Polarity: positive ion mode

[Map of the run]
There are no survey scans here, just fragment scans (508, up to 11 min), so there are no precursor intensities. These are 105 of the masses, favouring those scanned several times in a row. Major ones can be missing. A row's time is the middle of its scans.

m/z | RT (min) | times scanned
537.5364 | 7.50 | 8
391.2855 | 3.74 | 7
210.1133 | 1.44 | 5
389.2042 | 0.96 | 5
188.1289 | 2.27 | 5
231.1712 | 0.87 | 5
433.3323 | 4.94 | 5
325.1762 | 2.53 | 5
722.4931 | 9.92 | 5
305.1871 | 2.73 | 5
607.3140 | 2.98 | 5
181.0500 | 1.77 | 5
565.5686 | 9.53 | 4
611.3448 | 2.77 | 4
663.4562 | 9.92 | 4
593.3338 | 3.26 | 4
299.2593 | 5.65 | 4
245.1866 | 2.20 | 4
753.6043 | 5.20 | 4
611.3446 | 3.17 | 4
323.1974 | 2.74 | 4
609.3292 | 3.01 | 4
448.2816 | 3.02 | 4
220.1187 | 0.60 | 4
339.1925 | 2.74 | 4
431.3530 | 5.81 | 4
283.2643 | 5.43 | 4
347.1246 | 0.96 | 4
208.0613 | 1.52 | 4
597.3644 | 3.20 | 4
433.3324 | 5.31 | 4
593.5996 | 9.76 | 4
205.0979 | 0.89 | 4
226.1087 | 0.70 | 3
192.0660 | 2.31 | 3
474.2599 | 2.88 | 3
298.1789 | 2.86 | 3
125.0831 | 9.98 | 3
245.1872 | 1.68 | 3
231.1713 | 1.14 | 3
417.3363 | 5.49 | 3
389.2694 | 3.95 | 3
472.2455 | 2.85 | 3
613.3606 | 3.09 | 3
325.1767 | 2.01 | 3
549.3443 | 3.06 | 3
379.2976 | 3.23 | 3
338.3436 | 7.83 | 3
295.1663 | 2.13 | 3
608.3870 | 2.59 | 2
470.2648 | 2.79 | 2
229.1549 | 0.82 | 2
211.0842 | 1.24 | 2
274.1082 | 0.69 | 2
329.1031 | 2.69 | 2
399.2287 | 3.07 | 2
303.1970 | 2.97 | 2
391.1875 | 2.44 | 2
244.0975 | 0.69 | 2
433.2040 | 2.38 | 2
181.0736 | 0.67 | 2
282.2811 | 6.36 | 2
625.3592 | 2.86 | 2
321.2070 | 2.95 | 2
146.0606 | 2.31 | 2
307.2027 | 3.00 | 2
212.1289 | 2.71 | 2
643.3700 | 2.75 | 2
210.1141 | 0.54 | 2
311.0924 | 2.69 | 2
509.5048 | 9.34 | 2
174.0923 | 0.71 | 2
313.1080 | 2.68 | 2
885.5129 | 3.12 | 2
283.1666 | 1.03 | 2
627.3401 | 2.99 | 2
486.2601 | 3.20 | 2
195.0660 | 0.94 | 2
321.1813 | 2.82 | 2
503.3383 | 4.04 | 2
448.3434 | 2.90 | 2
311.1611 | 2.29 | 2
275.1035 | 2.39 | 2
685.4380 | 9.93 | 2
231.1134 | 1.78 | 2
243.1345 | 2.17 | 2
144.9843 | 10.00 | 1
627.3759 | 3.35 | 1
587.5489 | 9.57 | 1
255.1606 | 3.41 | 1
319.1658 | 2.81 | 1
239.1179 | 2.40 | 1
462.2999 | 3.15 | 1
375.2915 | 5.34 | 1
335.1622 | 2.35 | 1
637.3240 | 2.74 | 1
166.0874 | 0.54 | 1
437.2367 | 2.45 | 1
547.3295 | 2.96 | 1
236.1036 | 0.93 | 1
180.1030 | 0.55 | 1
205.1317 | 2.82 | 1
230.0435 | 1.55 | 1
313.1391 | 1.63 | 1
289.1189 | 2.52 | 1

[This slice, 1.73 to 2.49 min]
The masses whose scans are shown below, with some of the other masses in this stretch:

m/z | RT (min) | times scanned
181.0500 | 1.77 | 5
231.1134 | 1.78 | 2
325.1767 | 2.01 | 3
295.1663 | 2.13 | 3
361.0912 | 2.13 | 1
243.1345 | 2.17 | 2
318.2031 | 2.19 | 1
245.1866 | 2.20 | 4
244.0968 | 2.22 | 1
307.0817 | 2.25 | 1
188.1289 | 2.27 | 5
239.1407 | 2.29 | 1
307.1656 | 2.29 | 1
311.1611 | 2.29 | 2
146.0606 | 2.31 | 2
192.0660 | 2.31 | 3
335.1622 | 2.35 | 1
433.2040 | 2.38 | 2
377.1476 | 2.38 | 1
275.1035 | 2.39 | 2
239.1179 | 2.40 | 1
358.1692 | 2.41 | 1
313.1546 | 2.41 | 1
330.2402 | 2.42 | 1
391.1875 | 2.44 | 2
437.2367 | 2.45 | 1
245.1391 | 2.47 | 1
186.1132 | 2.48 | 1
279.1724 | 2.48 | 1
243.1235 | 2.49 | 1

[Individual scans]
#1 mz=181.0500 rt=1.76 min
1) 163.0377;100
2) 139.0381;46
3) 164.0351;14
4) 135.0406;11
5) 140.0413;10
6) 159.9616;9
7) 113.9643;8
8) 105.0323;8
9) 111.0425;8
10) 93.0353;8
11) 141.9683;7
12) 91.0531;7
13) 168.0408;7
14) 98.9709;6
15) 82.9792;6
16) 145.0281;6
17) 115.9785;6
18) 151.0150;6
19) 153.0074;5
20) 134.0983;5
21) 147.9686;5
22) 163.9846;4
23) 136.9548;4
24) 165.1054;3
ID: Assigned product ions: 163.0377 C9H7O3+, 139.0381 C7H7O3+. C9H9O4+; most likely C9H8O4 as [M+H]+. No structure assigned. (p = 0.93)

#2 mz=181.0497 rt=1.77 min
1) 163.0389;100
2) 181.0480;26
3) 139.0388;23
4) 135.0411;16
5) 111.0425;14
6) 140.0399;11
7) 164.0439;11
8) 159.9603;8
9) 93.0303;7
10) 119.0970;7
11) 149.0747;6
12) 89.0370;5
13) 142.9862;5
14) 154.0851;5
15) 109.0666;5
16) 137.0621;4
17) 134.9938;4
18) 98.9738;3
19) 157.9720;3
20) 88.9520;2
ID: Assigned ions: 163.0389 C9H7O3+, 139.0388 C7H7O3+. C9H9O4+; most likely C9H8O4 as [M+H]+. No structure assigned. (p = 0.92)

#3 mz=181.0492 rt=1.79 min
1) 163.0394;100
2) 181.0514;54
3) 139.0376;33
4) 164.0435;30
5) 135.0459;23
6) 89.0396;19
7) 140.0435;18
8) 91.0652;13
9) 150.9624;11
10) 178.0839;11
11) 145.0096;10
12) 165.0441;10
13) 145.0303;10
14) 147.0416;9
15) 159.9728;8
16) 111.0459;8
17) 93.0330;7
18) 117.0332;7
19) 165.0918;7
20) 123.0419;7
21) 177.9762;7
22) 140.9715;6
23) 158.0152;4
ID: Mass differences fit H2O to 163.0394, C2H2O to 139.0376. Formula: undetermined. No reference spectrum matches.

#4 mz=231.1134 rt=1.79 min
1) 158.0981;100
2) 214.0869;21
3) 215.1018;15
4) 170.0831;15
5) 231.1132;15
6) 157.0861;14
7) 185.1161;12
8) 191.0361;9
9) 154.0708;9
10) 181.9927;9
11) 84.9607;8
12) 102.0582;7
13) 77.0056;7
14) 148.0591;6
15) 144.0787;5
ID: Mass differences fit NH3 to 214.0869. C13H15N2O2+; most likely C13H14N2O2 as [M+H]+. No structure assigned. Some main peaks are unassigned, so the spectrum may be mixed.

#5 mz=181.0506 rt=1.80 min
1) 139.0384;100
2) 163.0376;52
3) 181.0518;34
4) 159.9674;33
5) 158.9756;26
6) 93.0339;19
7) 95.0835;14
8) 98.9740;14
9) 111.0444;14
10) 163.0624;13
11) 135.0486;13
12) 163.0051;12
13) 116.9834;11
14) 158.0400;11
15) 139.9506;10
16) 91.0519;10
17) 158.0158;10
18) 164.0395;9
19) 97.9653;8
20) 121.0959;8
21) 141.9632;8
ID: Fragment formulas: 139.0384 C7H7O3+, 111.0444 C6H7O2+, 93.0339 C6H5O+. Tentative composition C9H9O4+.

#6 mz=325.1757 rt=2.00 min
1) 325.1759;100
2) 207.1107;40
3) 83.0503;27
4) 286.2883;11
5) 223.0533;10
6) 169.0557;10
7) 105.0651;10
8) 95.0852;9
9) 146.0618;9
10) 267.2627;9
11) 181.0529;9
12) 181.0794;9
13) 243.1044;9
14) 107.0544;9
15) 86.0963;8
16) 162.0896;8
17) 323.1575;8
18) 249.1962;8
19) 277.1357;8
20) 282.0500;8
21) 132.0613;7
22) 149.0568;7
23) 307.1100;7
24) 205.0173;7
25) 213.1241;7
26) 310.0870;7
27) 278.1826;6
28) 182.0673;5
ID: By mass alone: 105.0651 C3H9N2O2+, 95.0852 C7H11+, 86.0963 C5H12N+. Formula: undetermined. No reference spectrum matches.

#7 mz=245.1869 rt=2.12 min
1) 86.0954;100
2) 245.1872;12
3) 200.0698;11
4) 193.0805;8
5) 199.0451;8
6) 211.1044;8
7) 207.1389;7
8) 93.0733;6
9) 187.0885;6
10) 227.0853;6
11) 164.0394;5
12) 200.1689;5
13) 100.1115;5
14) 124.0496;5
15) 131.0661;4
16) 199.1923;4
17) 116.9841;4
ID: C12H25N2O3+; most likely C12H24N2O3 as [M+H]+. No structure assigned. (p = 0.85). Likely class: Carboxylic acids and derivatives. A better scan would help confirm this.
Candidates for C12H24N2O3 [M+H]+, with the chance of each:
Leucylleucine, CC(C)CC(N)C(=O)NC(CC(C)C)C(=O)O, p=0.30
H-Leu-Ile-OH, CCC(C)C(NC(=O)C(N)CC(C)C)C(=O)O, p=0.10
H-Ile-Leu-OH, CCC(C)C(N)C(=O)NC(CC(C)C)C(=O)O, p=0.03
not listed, p=0.57

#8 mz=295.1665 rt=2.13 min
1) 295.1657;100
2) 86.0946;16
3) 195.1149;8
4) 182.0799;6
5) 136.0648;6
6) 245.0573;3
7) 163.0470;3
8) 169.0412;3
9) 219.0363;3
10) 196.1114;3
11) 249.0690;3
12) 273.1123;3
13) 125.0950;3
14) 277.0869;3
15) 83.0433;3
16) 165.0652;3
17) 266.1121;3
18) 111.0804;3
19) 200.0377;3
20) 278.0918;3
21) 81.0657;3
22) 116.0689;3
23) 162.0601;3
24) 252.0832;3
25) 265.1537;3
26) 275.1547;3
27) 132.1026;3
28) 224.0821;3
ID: Tentative composition C15H23N2O4+. A better scan would help confirm this.

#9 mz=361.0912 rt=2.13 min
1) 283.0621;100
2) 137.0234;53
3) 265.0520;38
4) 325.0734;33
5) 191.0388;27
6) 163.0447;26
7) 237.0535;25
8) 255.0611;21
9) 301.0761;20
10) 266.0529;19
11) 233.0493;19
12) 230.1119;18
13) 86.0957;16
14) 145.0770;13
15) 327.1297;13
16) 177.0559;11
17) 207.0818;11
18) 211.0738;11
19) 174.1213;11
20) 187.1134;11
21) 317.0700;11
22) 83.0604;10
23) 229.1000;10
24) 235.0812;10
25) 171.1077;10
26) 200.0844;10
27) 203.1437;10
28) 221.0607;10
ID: By mass alone: 86.0957 C5H12N+, 83.0604 C4H7N2+. Formula: undetermined. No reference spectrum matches.

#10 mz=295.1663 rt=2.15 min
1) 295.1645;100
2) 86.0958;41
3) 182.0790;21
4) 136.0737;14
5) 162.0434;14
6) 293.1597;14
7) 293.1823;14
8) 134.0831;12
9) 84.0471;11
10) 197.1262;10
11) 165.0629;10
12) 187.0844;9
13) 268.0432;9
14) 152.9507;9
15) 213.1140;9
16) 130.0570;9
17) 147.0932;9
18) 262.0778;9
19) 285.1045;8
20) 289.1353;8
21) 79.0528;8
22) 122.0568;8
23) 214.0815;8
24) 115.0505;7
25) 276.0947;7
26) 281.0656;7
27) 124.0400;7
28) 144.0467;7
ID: Composition C15H23N2O4+; not identified further. A better scan would help confirm this.

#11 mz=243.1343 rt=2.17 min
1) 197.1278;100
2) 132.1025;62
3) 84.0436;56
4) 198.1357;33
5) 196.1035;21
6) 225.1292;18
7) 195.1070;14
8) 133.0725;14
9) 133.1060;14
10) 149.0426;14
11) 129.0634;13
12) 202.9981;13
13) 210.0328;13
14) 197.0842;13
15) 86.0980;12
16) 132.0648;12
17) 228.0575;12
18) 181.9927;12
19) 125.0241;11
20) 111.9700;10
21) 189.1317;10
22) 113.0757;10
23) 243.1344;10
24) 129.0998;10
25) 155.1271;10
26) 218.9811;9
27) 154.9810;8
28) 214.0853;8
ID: Mass differences fit CH2O2 to 197.1278. C11H19N2O4+; most likely C11H18N2O4 as [M+H]+. No structure assigned. (p = 0.85). Likely class: Carboxylic acids and derivatives.
Candidates for C11H18N2O4 [M+H]+, with the chance of each:
Pyroglutamylleucine, CC(C)CC(NC(=O)C1CCC(=O)N1)C(=O)O, p=0.38
PyroglutamylIsoleucine, CCC(C)C(NC(=O)C1CCC(=O)N1)C(=O)O, p=0.10
2-[(5-oxopyrrolidine-2-carbonyl)amino]hexanoic acid, CCCCC(NC(=O)C1CCC(=O)N1)C(=O)O, p=0.03
not listed, p=0.49

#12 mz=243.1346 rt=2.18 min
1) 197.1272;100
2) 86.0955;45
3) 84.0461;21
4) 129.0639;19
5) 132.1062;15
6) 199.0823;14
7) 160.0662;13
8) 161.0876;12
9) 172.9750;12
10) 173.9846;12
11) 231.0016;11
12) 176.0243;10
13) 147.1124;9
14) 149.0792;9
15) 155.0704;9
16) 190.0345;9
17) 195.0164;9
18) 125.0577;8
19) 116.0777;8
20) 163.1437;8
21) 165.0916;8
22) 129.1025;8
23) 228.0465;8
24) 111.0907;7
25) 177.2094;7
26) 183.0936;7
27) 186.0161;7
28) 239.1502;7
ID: Assigned product ions: 197.1272 C10H17N2O2+, 165.0916 C10H13O2+, 155.0704 C8H11O3+, 147.1124 C6H15N2O2+, 129.1025 C6H13N2O+, 86.0955 C5H12N+. C11H19N2O4+; most likely C11H18N2O4 as [M+H]+. No structure assigned. (p = 0.83).
Candidates for C11H18N2O4 [M+H]+, with the chance of each:
Pyroglutamylleucine, CC(C)CC(NC(=O)C1CCC(=O)N1)C(=O)O, p=0.19
PyroglutamylIsoleucine, CCC(C)C(NC(=O)C1CCC(=O)N1)C(=O)O, p=0.05
not listed, p=0.76

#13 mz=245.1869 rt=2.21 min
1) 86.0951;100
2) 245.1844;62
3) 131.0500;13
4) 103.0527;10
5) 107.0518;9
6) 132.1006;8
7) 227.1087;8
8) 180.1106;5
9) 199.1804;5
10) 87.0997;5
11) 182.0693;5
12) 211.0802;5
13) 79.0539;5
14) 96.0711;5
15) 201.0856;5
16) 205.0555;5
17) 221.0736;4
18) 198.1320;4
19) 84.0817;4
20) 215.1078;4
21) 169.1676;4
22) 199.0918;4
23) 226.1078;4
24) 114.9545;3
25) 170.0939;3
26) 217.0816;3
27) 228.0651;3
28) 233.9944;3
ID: Tentative composition C12H25N2O3+. A better scan would help confirm this.

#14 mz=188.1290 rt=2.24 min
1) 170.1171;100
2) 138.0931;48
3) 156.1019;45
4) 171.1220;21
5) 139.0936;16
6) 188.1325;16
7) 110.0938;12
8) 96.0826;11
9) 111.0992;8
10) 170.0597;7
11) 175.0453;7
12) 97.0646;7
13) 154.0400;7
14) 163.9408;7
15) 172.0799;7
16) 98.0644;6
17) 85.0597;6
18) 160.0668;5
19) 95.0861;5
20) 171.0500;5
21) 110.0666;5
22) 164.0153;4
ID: Mass differences fit H2O to 170.1171, CH4O to 156.1019. C9H18NO3+; most likely C9H17NO3 as [M+H]+. No structure assigned. A better scan would help confirm this. (p = 0.81)

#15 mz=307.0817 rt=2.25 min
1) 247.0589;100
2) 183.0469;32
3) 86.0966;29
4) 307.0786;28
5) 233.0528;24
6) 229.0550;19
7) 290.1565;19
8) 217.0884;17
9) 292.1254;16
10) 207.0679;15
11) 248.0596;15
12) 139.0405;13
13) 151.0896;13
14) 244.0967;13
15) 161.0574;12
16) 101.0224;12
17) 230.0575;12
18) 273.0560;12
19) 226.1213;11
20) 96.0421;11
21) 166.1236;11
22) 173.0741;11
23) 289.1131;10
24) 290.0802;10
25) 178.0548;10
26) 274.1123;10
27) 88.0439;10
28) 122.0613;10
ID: Mass differences fit C2H4O2 to 247.0589. By mass alone: 86.0966 C5H12N+. Formula: undetermined. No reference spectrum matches.

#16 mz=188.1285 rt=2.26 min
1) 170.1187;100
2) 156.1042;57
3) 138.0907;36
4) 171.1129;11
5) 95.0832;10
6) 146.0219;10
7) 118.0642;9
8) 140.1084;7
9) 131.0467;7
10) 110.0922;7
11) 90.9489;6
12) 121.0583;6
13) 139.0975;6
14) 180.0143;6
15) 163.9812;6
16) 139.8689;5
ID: Mass differences fit H2O to 170.1187. Tentative composition C9H18NO3+. A better scan would help confirm this.

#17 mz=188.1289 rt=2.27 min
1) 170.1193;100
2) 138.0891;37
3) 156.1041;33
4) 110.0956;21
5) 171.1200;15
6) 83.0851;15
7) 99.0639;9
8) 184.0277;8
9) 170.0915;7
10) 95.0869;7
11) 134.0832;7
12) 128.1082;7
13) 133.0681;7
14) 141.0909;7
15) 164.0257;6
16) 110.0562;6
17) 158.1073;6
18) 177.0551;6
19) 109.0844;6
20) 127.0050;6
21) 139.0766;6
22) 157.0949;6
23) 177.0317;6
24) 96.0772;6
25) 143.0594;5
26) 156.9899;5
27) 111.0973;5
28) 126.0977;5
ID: C9H18NO3+; most likely C9H17NO3 as [M+H]+. No structure assigned.

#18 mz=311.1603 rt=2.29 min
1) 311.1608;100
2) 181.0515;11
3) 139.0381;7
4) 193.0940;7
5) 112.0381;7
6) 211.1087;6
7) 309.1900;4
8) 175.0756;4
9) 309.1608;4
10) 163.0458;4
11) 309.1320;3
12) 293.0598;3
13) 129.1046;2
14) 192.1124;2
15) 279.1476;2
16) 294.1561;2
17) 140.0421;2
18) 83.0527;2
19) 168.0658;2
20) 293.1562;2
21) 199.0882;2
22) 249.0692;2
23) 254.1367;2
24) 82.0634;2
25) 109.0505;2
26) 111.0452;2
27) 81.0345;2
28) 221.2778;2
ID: By mass alone: 168.0658 C8H10NO3+, 81.0345 C5H5O+. Candidate ion formulas, none certain: C15H23N2O5+, score 0.21. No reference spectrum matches.

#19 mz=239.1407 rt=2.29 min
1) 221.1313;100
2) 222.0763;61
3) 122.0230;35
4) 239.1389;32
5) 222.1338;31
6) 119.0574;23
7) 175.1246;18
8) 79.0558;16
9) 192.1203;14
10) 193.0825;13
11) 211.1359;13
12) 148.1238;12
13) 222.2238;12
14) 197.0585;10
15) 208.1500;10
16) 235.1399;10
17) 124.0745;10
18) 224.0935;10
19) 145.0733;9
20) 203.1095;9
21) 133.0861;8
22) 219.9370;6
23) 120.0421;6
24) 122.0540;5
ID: Mass differences fit CH2O2 + H2O to 175.1246. Composition C12H19N2O3+; not identified further. A better scan would help confirm this.

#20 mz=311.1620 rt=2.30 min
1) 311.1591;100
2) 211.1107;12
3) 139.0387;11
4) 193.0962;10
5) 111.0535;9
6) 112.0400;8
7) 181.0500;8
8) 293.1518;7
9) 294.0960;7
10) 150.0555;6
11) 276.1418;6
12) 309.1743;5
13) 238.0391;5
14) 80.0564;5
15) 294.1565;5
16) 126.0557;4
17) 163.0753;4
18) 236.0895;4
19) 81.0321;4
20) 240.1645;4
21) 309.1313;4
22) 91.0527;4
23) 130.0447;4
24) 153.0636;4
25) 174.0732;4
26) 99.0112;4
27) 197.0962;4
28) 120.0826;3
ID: Mass differences fit H2O to 293.1518. By mass alone: 126.0557 C6H8NO2+, 112.0400 C5H6NO2+. Formula: undetermined. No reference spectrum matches.

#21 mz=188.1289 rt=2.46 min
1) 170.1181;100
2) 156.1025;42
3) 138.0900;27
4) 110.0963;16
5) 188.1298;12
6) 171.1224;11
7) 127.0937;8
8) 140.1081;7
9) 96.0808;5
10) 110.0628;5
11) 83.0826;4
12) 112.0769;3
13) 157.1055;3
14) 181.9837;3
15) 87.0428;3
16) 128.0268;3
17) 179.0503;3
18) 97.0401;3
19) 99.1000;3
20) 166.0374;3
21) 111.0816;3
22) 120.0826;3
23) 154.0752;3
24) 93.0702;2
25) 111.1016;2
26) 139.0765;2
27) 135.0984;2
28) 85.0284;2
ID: Mass differences fit H2O to 170.1181, CH4O to 156.1025. C9H18NO3+; most likely C9H17NO3 as [M+H]+. No structure assigned. A better scan would help confirm this. (p = 0.76)

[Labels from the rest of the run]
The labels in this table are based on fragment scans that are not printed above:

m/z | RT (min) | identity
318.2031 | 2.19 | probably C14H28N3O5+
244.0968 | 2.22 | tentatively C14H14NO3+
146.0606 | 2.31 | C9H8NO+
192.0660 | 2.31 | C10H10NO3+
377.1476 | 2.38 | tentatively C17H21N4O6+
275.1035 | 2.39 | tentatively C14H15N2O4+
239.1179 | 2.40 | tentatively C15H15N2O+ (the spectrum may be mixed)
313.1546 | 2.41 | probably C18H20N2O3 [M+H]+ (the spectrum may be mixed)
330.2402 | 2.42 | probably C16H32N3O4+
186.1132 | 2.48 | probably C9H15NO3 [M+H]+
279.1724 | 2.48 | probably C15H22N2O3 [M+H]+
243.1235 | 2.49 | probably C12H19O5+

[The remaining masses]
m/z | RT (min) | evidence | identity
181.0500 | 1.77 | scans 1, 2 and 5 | probably C9H8O4 [M+H]+
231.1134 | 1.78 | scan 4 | probably C13H14N2O2 [M+H]+ (the spectrum may be mixed)
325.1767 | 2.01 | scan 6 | unlabelled
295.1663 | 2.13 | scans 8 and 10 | tentatively C15H23N2O4+
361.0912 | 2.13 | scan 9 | unlabelled
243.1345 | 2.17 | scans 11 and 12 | probably C11H18N2O4 [M+H]+
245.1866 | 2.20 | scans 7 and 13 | probably C12H24N2O3 [M+H]+
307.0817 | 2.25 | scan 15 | unlabelled
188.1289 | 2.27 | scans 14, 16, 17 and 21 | probably C9H17NO3 [M+H]+
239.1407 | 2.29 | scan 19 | probably C12H19N2O3+
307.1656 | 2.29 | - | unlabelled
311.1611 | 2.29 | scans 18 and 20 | unlabelled
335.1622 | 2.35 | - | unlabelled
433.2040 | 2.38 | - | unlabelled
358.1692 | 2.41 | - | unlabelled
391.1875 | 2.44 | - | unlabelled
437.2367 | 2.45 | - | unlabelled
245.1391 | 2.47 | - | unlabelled